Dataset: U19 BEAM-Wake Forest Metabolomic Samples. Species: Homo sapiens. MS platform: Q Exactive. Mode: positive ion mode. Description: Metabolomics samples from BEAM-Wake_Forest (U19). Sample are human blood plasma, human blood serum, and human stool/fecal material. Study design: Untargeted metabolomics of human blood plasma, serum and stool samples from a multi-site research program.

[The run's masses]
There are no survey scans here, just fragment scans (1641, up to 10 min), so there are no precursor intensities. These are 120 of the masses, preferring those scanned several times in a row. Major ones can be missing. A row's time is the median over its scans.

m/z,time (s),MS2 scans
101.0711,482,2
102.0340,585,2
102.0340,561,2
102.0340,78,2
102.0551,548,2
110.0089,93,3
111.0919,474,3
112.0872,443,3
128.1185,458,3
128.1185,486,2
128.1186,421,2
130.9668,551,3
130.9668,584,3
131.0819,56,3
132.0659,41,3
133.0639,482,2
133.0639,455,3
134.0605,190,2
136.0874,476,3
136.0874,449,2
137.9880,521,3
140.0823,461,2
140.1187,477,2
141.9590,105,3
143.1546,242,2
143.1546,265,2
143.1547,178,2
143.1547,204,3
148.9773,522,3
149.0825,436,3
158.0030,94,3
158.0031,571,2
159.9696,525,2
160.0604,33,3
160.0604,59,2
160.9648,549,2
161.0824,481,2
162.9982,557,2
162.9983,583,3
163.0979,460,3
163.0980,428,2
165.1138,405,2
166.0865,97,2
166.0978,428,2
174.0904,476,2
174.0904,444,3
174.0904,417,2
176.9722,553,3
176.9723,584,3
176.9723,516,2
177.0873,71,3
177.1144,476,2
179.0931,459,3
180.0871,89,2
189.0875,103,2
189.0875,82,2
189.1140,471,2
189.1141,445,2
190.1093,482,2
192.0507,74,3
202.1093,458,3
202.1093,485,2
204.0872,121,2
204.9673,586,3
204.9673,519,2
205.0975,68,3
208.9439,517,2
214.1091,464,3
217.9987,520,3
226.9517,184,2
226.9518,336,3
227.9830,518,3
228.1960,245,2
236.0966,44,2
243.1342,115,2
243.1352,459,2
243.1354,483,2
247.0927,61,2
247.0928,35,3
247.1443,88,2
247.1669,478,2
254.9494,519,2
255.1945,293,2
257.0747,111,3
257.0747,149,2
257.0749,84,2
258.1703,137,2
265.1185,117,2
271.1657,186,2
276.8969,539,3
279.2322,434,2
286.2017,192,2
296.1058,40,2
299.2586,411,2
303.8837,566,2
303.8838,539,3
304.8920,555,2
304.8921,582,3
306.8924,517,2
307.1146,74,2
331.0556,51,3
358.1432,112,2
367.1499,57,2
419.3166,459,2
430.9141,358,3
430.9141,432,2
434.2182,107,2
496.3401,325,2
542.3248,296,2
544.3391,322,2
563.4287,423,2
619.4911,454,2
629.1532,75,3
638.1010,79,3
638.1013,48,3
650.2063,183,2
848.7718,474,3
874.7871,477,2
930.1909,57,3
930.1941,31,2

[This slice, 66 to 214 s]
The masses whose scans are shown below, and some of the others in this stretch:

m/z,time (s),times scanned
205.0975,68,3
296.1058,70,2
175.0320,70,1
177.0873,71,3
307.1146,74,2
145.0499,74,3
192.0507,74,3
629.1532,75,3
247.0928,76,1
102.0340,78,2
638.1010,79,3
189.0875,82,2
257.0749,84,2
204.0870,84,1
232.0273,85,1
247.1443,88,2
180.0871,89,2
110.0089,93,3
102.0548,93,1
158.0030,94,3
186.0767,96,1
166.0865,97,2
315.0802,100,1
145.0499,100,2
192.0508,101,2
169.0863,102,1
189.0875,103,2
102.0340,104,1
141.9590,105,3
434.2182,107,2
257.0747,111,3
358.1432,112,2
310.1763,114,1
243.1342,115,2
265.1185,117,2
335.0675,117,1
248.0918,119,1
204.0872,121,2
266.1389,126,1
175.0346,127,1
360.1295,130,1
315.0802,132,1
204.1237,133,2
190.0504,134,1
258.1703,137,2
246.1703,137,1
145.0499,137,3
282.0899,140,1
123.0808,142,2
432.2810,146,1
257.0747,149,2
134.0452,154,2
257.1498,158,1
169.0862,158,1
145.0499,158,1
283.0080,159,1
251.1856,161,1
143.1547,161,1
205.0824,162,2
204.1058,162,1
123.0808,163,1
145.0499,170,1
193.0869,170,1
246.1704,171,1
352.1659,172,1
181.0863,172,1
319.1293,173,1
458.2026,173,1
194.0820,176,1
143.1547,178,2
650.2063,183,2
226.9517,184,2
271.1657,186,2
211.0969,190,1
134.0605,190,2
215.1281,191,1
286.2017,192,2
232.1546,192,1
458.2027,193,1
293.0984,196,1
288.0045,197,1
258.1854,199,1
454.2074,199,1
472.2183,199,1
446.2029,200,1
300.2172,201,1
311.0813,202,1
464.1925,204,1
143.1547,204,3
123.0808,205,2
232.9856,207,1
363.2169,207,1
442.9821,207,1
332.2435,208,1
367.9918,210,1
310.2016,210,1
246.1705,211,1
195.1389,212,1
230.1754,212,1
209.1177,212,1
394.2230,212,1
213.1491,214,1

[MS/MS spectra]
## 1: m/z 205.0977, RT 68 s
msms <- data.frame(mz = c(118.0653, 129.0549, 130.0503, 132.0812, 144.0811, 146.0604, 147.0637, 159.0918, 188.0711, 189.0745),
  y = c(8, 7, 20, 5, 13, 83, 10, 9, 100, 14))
[M+H]+, C11H12N2O2, NC(Cc1c[nH]c2ccccc12)C(=O)O, Tryptophan [level 2] The isomer O=C(O)CNCc1c[nH]c2ccccc12 fits about as well.
Annotated peaks: 118.0653 = C8H8N+; 132.0812 = C9H10N+; 144.0811 = C10H10N+; 146.0604 = C9H8NO+; 159.0918 = C10H11N2+; 188.0711 = C11H10NO2+

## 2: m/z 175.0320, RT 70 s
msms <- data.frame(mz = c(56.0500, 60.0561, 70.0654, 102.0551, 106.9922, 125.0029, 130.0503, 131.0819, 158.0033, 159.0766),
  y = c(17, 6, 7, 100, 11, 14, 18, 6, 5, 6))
Low-mass fragments fit 130.0503 C5H8NO3+.

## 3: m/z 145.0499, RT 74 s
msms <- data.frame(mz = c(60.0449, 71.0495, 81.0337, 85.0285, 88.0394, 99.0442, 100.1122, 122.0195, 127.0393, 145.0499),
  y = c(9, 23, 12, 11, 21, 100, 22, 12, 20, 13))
Ion formula C6H9O4+; adduct and structure open.
Annotated peaks: 71.0495 = C4H7O+; 81.0337 = C5H5O+; 85.0285 = C4H5O2+; 99.0442 = C5H7O2+; 127.0393 = C6H7O3+; 145.0499 = C6H9O4+ (precursor)

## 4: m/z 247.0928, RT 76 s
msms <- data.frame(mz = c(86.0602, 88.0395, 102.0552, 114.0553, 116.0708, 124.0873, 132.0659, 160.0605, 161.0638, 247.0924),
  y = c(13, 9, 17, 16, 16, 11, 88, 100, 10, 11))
Ion formula C9H15N2O6+; adduct and structure open. Likely class: Carboxylic acids and derivatives.
Chance of each structure: O=C(O)CN(CO)CCN(CC(=O)O)CC(=O)O as [M+H-H2O]+: 0.17; C=[N+](CCN(CC(=O)O)CC(=O)O)CC(=O)O as [M]+: 0.06; not listed: 0.77
Annotated peaks: 86.0602 = C4H8NO+; 88.0395 = C3H6NO2+; 102.0552 = C4H8NO2+; 114.0553 = C5H8NO2+; 116.0708 = C5H10NO2+; 132.0659 = C5H10NO3+; 160.0605 = C6H10NO4+; 247.0924 = C9H15N2O6+ (precursor)

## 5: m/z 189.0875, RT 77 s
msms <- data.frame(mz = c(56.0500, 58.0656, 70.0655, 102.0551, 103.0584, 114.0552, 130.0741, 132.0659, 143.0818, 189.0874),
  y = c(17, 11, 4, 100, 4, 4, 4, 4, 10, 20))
Ion formula C7H13N2O4+; adduct and structure open. Possibly formed in the source.
Annotated peaks: 56.0500 = C3H6N+; 58.0656 = C3H8N+; 70.0655 = C4H8N+; 102.0551 = C4H8NO2+; 114.0552 = C5H8NO2+; 143.0818 = C6H11N2O2+; 189.0874 = C7H13N2O4+ (precursor)

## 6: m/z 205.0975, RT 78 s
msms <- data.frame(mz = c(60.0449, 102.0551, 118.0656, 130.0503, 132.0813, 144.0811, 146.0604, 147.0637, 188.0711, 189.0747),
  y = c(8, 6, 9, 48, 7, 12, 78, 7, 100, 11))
Best structure, with high confidence: Tryptophan, NC(Cc1c[nH]c2ccccc12)C(=O)O (C11H12N2O2, [M+H]+).
Chance of each structure for C11H12N2O2 [M+H]+: Tryptophan, NC(Cc1c[nH]c2ccccc12)C(=O)O: 0.92; not listed: 0.08
Annotated peaks: 60.0449 = C2H6NO+; 102.0551 = C4H8NO2+; 118.0656 = C8H8N+; 132.0813 = C9H10N+; 144.0811 = C10H10N+; 146.0604 = C9H8NO+; 188.0711 = C11H10NO2+

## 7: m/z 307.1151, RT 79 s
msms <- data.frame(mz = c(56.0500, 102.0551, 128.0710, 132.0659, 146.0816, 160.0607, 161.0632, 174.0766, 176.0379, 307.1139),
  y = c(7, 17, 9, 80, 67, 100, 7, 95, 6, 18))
Likely formula C11H18N2O8 ([M+H]+, ion C11H19N2O8+).
Chance of each structure for C11H18N2O8 [M+H]+: CC(C(=O)O)N(CCN(CC(=O)O)CC(=O)O)CC(=O)O: 0.14; COC(=O)CN(CCN(CC(=O)O)CC(=O)O)CC(=O)O (in silico): 0.04; CC(CN(CC(=O)O)CC(=O)O)N(CC(=O)O)CC(=O)O: 0.03; not listed: 0.79
Annotated peaks: 56.0500 = C3H6N+; 102.0551 = C4H8NO2+; 128.0710 = C6H10NO2+; 132.0659 = C5H10NO3+; 146.0816 = C6H12NO3+; 160.0607 = C6H10NO4+; 174.0766 = C7H12NO4+; 307.1139 = C11H19N2O8+ (precursor)

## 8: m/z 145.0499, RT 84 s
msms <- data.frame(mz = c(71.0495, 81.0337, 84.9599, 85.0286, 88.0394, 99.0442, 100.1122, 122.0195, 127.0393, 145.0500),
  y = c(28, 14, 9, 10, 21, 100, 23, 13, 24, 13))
Ion formula C6H9O4+; adduct and structure open.
Annotated peaks: 71.0495 = C4H7O+; 81.0337 = C5H5O+; 85.0286 = C4H5O2+; 99.0442 = C5H7O2+; 127.0393 = C6H7O3+; 145.0500 = C6H9O4+ (precursor)

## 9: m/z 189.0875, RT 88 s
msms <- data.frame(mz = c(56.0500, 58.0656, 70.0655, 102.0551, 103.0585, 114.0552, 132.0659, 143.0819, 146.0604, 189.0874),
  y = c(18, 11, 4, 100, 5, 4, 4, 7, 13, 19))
Ion formula C7H13N2O4+; adduct and structure open. Likely class: Carboxylic acids and derivatives. Possibly formed in the source.
Annotated peaks: 56.0500 = C3H6N+; 58.0656 = C3H8N+; 70.0655 = C4H8N+; 102.0551 = C4H8NO2+; 143.0819 = C6H11N2O2+; 189.0874 = C7H13N2O4+ (precursor)

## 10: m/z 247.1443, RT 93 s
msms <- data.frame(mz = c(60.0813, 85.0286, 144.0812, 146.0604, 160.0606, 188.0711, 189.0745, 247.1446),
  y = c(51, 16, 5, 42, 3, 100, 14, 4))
[M+H]+ of Hypaphorine (C14H18N2O2); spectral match. C[N+](C)(C)C(Cc1c[nH]c2ccccc12)C(=O)[O-].
Annotated peaks: 60.0813 = C3H10N+ protonated trimethylamine; 144.0812 = C10H10N+; 146.0604 = C9H8NO+; 188.0711 = C11H10NO2+; 247.1446 = C14H19N2O2+ (precursor)

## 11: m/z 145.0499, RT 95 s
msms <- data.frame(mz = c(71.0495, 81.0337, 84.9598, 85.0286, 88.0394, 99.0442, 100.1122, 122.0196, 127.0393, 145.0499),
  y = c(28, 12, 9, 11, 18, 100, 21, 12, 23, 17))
Ion formula C6H9O4+; adduct and structure open.
Annotated peaks: 71.0495 = C4H7O+; 81.0337 = C5H5O+; 85.0286 = C4H5O2+; 99.0442 = C5H7O2+; 127.0393 = C6H7O3+; 145.0499 = C6H9O4+ (precursor)

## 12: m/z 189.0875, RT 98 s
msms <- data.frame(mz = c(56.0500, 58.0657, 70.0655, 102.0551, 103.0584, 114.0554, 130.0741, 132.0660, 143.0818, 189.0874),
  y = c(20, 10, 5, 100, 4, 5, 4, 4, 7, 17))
Ion formula C7H13N2O4+; adduct and structure open. Possibly formed in the source.
Annotated peaks: 56.0500 = C3H6N+; 58.0657 = C3H8N+; 70.0655 = C4H8N+; 102.0551 = C4H8NO2+; 114.0554 = C5H8NO2+; 132.0660 = C5H10NO3+; 143.0818 = C6H11N2O2+; 189.0874 = C7H13N2O4+ (precursor)

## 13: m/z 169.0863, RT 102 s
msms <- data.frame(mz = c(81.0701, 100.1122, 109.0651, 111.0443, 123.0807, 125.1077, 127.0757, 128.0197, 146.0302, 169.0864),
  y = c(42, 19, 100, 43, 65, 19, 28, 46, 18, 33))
Likely formula C9H12O3 ([M+H]+, ion C9H13O3+).
Chance of each structure for C9H12O3 [M+H]+: 3,5-dimethyl-5-(2-oxopropyl)furan-2-one, CC(=O)CC1(C)C=C(C)C(=O)O1: 0.10; 3-methyl-2-(3-oxobutyl)-2H-furan-5-one, CC(=O)CCC1OC(=O)C=C1C: 0.09; CC(=O)CCC1=C(C)COC1=O (in silico): 0.06; not listed: 0.75
Annotated peaks: 81.0701 = C6H9+; 109.0651 = C7H9O+; 111.0443 = C6H7O2+; 123.0807 = C8H11O+; 127.0757 = C7H11O2+; 169.0864 = C9H13O3+ (precursor)

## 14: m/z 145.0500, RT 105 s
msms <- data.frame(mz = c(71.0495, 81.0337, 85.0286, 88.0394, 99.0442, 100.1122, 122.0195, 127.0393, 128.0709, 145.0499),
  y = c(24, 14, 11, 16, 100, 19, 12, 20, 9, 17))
Ion formula C6H9O4+; adduct and structure open.
Annotated peaks: 71.0495 = C4H7O+; 81.0337 = C5H5O+; 85.0286 = C4H5O2+; 99.0442 = C5H7O2+; 127.0393 = C6H7O3+; 145.0499 = C6H9O4+ (precursor)

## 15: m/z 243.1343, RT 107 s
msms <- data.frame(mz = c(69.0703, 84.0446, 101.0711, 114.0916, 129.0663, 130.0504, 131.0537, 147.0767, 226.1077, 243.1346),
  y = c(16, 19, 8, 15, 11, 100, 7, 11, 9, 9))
Likely formula C11H18N2O4 ([M+H]+, ion C11H19N2O4+). Likely class: Carboxylic acids and derivatives.
Annotated peaks: 69.0703 = C5H9+; 84.0446 = C4H6NO+; 101.0711 = C4H9N2O+; 114.0916 = C6H12NO+; 129.0663 = C5H9N2O2+; 130.0504 = C5H8NO3+; 147.0767 = C5H11N2O3+; 226.1077 = C11H16NO4+; 243.1346 = C11H19N2O4+ (precursor)

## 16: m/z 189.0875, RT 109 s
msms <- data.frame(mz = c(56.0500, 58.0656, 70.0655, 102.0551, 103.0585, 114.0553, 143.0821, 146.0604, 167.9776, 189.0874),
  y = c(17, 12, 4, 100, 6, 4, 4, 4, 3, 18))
Ion formula C7H13N2O4+; adduct and structure open. Likely class: Carboxylic acids and derivatives. Possibly formed in the source.
Annotated peaks: 56.0500 = C3H6N+; 58.0656 = C3H8N+; 70.0655 = C4H8N+; 102.0551 = C4H8NO2+; 189.0874 = C7H13N2O4+ (precursor)

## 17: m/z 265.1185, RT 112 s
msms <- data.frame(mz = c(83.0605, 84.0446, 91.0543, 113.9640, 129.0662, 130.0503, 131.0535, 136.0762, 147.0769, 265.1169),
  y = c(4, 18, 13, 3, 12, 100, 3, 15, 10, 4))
[M+H]+, C13H16N2O4, N=C(O)CCC(N=C(O)Cc1ccccc1)C(=O)O, Phenylacetylglutamine [level 2].
Annotated peaks: 83.0605 = C4H7N2+; 84.0446 = C4H6NO+; 91.0543 = C7H7+ benzyl/tropylium; 129.0662 = C5H9N2O2+; 130.0503 = C5H8NO3+; 136.0762 = C8H10NO+; 147.0769 = C5H11N2O3+; 265.1169 = C13H17N2O4+ (precursor)

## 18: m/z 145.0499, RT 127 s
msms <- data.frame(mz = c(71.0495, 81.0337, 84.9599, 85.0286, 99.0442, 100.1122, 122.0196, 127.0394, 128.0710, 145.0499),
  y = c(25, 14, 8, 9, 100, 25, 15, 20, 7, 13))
Ion formula C6H9O4+; adduct and structure open.
Annotated peaks: 71.0495 = C4H7O+; 81.0337 = C5H5O+; 85.0286 = C4H5O2+; 99.0442 = C5H7O2+; 127.0394 = C6H7O3+; 145.0499 = C6H9O4+ (precursor)

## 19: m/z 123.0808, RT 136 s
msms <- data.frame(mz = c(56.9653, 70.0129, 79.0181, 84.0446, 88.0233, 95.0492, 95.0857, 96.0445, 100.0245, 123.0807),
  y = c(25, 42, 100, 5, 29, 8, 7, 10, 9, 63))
Likely formula C8H10O ([M+H]+, ion C8H11O+).
Annotated peaks: 79.0181 = C5H3O+; 95.0492 = C6H7O+; 95.0857 = C7H11+; 123.0807 = C8H11O+ (precursor)

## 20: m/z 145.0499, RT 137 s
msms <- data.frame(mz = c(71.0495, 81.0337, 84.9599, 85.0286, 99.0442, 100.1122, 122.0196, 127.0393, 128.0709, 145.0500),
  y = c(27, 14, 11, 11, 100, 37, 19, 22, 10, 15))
Ion formula C6H9O4+; adduct and structure open.
Annotated peaks: 71.0495 = C4H7O+; 81.0337 = C5H5O+; 85.0286 = C4H5O2+; 99.0442 = C5H7O2+; 127.0393 = C6H7O3+; 145.0500 = C6H9O4+ (precursor)

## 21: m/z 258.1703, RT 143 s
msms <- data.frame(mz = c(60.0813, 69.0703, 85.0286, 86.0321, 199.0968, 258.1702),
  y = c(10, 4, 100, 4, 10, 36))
[M+H]+ of CAR 6:1, C13H23NO4 (rule-based lipid annotation).
Annotated peaks: 60.0813 = C3H10N+; 69.0703 = C5H9+; 85.0286 = C4H5O2+; 199.0968 = C10H15O4+; 258.1702 = C13H24NO4+ (precursor)

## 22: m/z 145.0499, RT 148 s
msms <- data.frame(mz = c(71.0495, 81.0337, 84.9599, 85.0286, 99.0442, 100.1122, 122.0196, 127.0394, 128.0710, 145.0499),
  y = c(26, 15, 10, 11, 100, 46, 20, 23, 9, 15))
Ion formula C6H9O4+; adduct and structure open.
Annotated peaks: 71.0495 = C4H7O+; 81.0337 = C5H5O+; 85.0286 = C4H5O2+; 99.0442 = C5H7O2+; 127.0394 = C6H7O3+; 145.0499 = C6H9O4+ (precursor)

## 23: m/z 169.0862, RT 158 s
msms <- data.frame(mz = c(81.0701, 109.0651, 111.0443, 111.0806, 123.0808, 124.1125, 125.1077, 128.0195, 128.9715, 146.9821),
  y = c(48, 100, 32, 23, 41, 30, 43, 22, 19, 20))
Likely formula C9H12O3 ([M+H]+, ion C9H13O3+).
Chance of each structure for C9H12O3 [M+H]+: 3,5-dimethyl-5-(2-oxopropyl)furan-2-one, CC(=O)CC1(C)C=C(C)C(=O)O1: 0.10; 3-methyl-2-(3-oxobutyl)-2H-furan-5-one, CC(=O)CCC1OC(=O)C=C1C: 0.09; CC(=O)CCC1=C(C)COC1=O (in silico): 0.06; not listed: 0.75
Annotated peaks: 81.0701 = C6H9+; 109.0651 = C7H9O+; 111.0443 = C6H7O2+; 111.0806 = C7H11O+; 123.0808 = C8H11O+

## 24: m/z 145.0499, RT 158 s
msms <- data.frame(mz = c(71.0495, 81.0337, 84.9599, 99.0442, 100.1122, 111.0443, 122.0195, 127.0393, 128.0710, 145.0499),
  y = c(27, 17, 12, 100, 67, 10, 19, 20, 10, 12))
Ion formula C6H9O4+; adduct and structure open.
Annotated peaks: 71.0495 = C4H7O+; 81.0337 = C5H5O+; 99.0442 = C5H7O2+; 127.0393 = C6H7O3+; 145.0499 = C6H9O4+ (precursor)

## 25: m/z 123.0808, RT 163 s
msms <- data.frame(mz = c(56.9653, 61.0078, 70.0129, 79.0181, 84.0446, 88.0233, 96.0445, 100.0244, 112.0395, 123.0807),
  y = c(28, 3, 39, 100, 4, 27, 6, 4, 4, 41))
Likely formula C8H10O ([M+H]+, ion C8H11O+).
Annotated peaks: 79.0181 = C5H3O+; 123.0807 = C8H11O+ (precursor)

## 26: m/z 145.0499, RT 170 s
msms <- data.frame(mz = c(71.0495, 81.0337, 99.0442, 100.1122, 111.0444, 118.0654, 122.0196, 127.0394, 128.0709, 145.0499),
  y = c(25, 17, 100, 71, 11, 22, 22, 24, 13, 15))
Ion formula C6H9O4+; adduct and structure open.
Annotated peaks: 71.0495 = C4H7O+; 81.0337 = C5H5O+; 99.0442 = C5H7O2+; 127.0394 = C6H7O3+; 145.0499 = C6H9O4+ (precursor)

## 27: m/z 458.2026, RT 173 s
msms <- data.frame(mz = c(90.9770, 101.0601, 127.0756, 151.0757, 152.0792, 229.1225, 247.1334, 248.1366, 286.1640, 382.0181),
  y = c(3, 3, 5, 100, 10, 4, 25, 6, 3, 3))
Likely formula C21H28O10 ([M+NH4]+, ion C21H32NO10+).
Chance of each structure for C21H28O10 [M+NH4]+: gamma-CEHC glucuronide, Cc1c(OC2OC(C(=O)O)C(O)C(O)C2O)cc2c(c1C)OC(C)(CCC(=O)O)CC2: 0.45; not listed: 0.55
Annotated peaks: 127.0756 = C7H11O2+; 151.0757 = C9H11O2+; 247.1334 = C15H19O3+

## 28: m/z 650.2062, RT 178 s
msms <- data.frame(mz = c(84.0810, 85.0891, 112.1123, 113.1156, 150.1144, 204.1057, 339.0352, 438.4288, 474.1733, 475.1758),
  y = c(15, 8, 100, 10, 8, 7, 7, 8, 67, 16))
[M+H]+ of C34H35NO10S; a weak lead is O=C(c1ccc(OCCN2CCCCC2)cc1)c1c(-c2ccc(OC3OC(C(=O)O)C(O)C(O)C3O)cc2)sc2cc(O)ccc12 or something close to it.
Annotated peaks: 84.0810 = C5H10N+; 112.1123 = C7H14N+; 204.1057 = C9H18NO2S+; 339.0352 = C14H11O10+; 474.1733 = C28H28NO4S+

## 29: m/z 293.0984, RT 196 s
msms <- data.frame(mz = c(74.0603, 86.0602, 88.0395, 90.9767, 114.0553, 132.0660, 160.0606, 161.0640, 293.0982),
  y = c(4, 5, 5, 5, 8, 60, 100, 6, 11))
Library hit: EDTA; C10H16N2O8; [M+H]+; O=C(O)CN(CCN(CC(=O)O)CC(=O)O)CC(=O)O.
Annotated peaks: 74.0603 = C3H8NO+; 86.0602 = C4H8NO+; 88.0395 = C3H6NO2+; 114.0553 = C5H8NO2+; 132.0660 = C5H10NO3+; 160.0606 = C6H10NO4+; 293.0982 = C10H17N2O8+ (precursor)

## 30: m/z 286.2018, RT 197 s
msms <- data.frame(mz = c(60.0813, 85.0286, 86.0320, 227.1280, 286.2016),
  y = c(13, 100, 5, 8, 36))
Ion formula C15H28NO4+; adduct and structure open.
Annotated peaks: 60.0813 = C3H10N+; 85.0286 = C4H5O2+; 227.1280 = C12H19O4+; 286.2016 = C15H28NO4+ (precursor)

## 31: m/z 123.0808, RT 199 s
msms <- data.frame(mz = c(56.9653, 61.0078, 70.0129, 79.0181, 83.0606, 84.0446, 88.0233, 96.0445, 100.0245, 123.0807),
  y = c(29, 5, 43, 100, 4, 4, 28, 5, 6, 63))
Likely formula C8H10O ([M+H]+, ion C8H11O+).
Annotated peaks: 79.0181 = C5H3O+; 123.0807 = C8H11O+ (precursor)

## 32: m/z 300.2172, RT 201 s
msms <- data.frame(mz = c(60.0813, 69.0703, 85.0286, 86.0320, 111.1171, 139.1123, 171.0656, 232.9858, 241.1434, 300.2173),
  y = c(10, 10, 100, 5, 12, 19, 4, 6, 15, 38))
CAR 9:1, C16H29NO4, [M+H]+; acylcarnitine by its class-specific fragments.
Annotated peaks: 60.0813 = C3H10N+; 69.0703 = C5H9+; 85.0286 = C4H5O2+; 111.1171 = C8H15+; 139.1123 = C9H15O+; 241.1434 = C13H21O4+; 300.2173 = C16H30NO4+ (precursor)

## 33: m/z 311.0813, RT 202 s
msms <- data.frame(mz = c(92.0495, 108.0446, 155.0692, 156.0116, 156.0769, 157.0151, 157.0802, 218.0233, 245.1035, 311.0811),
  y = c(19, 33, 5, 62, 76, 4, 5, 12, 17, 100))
[M+H]+, C12H14N4O4S, COc1cc(NS(=O)(=O)c2ccc(N)cc2)nc(OC)n1, Sulfadimethoxine [level 2] Could also be Sulfadoxine (COc1ncnc(NS(=O)(=O)c2ccc(N)cc2)c1OC).
Annotated peaks: 92.0495 = C6H6N+; 108.0446 = C6H6NO+; 156.0116 = C6H6NO2S+; 156.0769 = C6H10N3O2+; 218.0233 = C6H8N3O4S+; 245.1035 = C12H13N4O2+; 311.0811 = C12H15N4O4S+ (precursor)

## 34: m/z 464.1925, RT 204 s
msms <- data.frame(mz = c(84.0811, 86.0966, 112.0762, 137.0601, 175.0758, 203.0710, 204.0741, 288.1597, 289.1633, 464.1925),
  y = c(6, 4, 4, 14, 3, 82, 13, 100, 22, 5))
Likely formula C23H29NO9 ([M+H]+, ion C23H30NO9+).
Chance of each structure for C23H29NO9 [M+H]+: COc1cc(C=CC=CC(=O)N2CCCCC2)ccc1OC1OC(C(=O)O)C(O)C(O)C1O (in silico): 0.21; COc1ccc(C=CC=CC(=O)N2CCCCC2)cc1OC1OC(C(=O)O)C(O)C(O)C1O (in silico): 0.03; not listed: 0.76
Annotated peaks: 84.0811 = C5H10N+; 137.0601 = C8H9O2+; 203.0710 = C12H11O3+; 288.1597 = C17H22NO3+; 464.1925 = C23H30NO9+ (precursor)

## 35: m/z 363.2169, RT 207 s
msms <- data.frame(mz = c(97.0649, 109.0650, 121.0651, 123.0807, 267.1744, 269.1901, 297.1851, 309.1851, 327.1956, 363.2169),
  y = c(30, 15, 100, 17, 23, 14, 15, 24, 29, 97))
C21H30O5, seen as [M+H]+. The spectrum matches Hydrocortisone, CC12CCC(=O)C=C1CCC1C2C(O)CC2(C)C1CCC2(O)C(=O)CO (MSI level 2).
Annotated peaks: 97.0649 = C6H9O+; 109.0650 = C7H9O+; 121.0651 = C8H9O+; 123.0807 = C8H11O+; 267.1744 = C19H23O+; 269.1901 = C19H25O+; 297.1851 = C20H25O2+; 309.1851 = C21H25O2+; 327.1956 = C21H27O3+; 363.2169 = C21H31O5+ (precursor)

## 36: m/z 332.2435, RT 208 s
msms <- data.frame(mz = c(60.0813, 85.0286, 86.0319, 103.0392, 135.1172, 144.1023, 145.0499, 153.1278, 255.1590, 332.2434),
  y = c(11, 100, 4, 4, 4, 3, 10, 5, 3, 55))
CAR 10:0;O, C17H33NO5, [M+H]+; acylcarnitine by its class-specific fragments.
Annotated peaks: 60.0813 = C3H10N+; 85.0286 = C4H5O2+; 145.0499 = C6H9O4+; 153.1278 = C10H17O+; 332.2434 = C17H34NO5+ (precursor)

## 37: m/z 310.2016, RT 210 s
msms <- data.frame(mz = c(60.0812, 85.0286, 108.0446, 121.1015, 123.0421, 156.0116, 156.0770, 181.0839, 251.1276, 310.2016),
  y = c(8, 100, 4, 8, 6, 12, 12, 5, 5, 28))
Level 3: CAR 10:3 | C17H27NO4 | [M+H]+.
Annotated peaks: 60.0812 = C3H10N+; 85.0286 = C4H5O2+; 108.0446 = C6H6NO+; 121.1015 = C9H13+; 251.1276 = C14H19O4+; 310.2016 = C17H28NO4+ (precursor)

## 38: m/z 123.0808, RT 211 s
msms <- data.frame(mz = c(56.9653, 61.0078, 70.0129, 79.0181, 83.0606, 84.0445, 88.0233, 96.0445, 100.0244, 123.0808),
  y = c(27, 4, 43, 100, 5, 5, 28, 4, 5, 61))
Likely formula C8H10O ([M+H]+, ion C8H11O+).
Annotated peaks: 79.0181 = C5H3O+; 123.0808 = C8H11O+ (precursor)

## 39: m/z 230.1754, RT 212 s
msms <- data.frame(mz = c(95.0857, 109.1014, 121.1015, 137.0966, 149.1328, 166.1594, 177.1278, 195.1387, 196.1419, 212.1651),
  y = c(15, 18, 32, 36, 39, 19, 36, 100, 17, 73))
Ion formula C12H24NO3+; adduct and structure open.
Annotated peaks: 95.0857 = C7H11+; 109.1014 = C8H13+; 121.1015 = C9H13+; 137.0966 = C9H13O+; 149.1328 = C11H17+; 166.1594 = C11H20N+; 177.1278 = C12H17O+; 195.1387 = C12H19O2+; 212.1651 = C12H22NO2+

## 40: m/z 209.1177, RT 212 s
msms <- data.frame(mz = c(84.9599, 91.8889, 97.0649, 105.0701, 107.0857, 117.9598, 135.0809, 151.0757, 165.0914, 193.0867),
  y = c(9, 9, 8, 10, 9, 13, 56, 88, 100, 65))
Ion formula C12H17O3+; adduct and structure open.
Annotated peaks: 97.0649 = C6H9O+; 105.0701 = C8H9+; 107.0857 = C8H11+; 135.0809 = C9H11O+; 151.0757 = C9H11O2+; 165.0914 = C10H13O2+; 193.0867 = C11H13O3+

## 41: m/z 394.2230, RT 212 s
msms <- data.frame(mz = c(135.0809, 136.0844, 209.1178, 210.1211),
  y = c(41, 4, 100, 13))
Tentative: Bisphenol A bis(2,3-dihydroxypropyl) ether (C21H28O6, [M+NH4]+), CC(C)(c1ccc(OCC(O)CO)cc1)c1ccc(OCC(O)CO)cc1, or a close isomer.
Annotated peaks: 135.0809 = C9H11O+; 209.1178 = C12H17O3+

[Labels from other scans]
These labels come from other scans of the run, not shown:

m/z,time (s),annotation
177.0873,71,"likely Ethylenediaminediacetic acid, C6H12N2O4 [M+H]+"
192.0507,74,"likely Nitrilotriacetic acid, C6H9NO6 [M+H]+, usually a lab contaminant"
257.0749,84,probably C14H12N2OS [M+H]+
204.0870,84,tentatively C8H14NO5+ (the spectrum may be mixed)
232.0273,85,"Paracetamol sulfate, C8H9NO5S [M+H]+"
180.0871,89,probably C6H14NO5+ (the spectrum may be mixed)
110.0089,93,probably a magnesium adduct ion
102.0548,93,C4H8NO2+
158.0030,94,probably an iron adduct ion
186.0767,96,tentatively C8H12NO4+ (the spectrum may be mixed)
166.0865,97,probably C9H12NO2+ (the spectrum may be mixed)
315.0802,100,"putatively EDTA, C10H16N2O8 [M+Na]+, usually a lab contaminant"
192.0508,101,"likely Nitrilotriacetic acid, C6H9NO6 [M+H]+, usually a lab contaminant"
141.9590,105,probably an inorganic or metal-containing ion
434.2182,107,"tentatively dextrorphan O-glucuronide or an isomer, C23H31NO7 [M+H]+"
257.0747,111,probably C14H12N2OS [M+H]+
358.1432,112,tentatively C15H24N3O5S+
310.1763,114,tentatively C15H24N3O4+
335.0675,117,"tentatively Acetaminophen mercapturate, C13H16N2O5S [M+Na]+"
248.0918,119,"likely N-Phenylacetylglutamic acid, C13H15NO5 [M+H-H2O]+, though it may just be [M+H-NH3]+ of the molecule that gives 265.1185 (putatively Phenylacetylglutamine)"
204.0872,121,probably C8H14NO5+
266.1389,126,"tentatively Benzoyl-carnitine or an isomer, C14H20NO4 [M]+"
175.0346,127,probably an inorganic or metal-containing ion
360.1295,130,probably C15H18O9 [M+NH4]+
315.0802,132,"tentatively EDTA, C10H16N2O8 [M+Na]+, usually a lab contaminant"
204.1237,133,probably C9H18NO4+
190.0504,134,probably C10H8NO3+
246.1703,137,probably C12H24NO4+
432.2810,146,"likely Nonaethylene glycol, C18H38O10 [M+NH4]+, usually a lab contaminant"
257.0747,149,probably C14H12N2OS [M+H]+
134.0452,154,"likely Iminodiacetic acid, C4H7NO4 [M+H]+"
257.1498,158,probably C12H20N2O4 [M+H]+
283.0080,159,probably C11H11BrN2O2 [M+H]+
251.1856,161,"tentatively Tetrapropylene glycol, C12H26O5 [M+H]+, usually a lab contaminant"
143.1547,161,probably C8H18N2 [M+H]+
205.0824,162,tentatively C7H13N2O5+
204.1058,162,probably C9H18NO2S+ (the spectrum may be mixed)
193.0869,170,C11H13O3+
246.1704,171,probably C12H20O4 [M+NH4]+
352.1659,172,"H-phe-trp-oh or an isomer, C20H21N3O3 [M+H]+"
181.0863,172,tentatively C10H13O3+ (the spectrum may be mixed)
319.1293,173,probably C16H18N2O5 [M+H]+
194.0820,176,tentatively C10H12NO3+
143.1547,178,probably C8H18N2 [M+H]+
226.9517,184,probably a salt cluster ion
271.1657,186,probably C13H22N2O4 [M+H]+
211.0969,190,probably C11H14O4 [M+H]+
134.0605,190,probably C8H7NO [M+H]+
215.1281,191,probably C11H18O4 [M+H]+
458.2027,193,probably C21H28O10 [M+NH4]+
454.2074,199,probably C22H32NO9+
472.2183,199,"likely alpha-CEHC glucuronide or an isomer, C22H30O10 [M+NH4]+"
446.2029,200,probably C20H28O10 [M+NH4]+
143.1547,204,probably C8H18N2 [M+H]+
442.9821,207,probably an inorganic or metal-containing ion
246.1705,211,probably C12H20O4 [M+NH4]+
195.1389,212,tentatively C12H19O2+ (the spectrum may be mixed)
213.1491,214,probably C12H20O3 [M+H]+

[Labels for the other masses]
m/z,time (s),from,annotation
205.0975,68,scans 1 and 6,"putatively Tryptophan or an isomer, C11H12N2O2 [M+H]+"
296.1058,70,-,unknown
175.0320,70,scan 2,unknown
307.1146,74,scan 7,probably C11H18N2O8 [M+H]+
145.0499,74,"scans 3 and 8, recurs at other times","C6H9O4+ (perhaps background, or a peak's tail)"
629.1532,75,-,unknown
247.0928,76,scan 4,C9H15N2O6+
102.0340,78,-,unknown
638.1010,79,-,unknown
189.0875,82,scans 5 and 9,C7H13N2O4+
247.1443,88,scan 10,"putatively Hypaphorine, C14H18N2O2 [M+H]+"
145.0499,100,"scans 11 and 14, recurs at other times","C6H9O4+ (perhaps background, or a peak's tail)"
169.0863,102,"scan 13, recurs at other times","probably C9H12O3 [M+H]+ (perhaps background, or a peak's tail)"
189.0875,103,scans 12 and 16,C7H13N2O4+
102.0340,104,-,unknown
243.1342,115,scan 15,probably C11H18N2O4 [M+H]+
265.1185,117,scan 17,"putatively Phenylacetylglutamine, C13H16N2O4 [M+H]+"
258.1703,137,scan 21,"CAR 6:1, C13H23NO4 [M+H]+"
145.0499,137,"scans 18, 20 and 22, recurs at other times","C6H9O4+ (perhaps background, or a peak's tail)"
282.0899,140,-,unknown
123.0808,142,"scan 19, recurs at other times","probably C8H10O [M+H]+ (perhaps background, or a peak's tail)"
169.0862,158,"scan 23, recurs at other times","probably C9H12O3 [M+H]+ (perhaps background, or a peak's tail)"
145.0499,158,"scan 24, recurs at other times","C6H9O4+ (perhaps background, or a peak's tail)"
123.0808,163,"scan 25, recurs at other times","probably C8H10O [M+H]+ (perhaps background, or a peak's tail)"
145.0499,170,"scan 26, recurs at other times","C6H9O4+ (perhaps background, or a peak's tail)"
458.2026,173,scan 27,probably C21H28O10 [M+NH4]+
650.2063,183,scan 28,"tentatively O=C(c1ccc(OCCN2CCCCC2)cc1)c1c(-c2ccc(OC3OC(C(=O)O)C(O)C(O)C3O)cc2)sc2cc(O)ccc12 or an isomer, C34H35NO10S [M+H]+"
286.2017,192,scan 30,C15H28NO4+
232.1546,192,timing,probably [M+NH4]+ of the molecule that gives 215.1281 (C11H18O4)
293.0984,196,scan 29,"putatively EDTA, C10H16N2O8 [M+H]+, usually a lab contaminant"
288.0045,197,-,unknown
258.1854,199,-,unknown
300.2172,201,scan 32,"CAR 9:1, C16H29NO4 [M+H]+"
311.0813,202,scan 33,"putatively Sulfadimethoxine or an isomer, C12H14N4O4S [M+H]+, often an added standard"
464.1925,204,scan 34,probably C23H29NO9 [M+H]+
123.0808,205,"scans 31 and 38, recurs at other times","probably C8H10O [M+H]+ (perhaps background, or a peak's tail)"
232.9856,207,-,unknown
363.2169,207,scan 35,"putatively Hydrocortisone, C21H30O5 [M+H]+"
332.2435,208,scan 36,"CAR 10:0;O, C17H33NO5 [M+H]+"
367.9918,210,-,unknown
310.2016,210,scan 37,"CAR 10:3, C17H27NO4 [M+H]+"
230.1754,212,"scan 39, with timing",probably [M+NH4]+ of the molecule that gives 213.1491 (C12H20O3)
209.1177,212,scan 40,C12H17O3+
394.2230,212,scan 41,"tentatively Bisphenol A bis(2,3-dihydroxypropyl) ether or an isomer, C21H28O6 [M+NH4]+, usually a lab contaminant"

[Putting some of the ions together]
- At 191 s, 2 masses probably come from one molecule, C11H18O4: 215.1281 [M+H]+ and 232.1546 [M+NH4]+.
- At 214 s, 2 masses probably come from one molecule, C12H20O3: 213.1491 [M+H]+ and 230.1754 [M+NH4]+.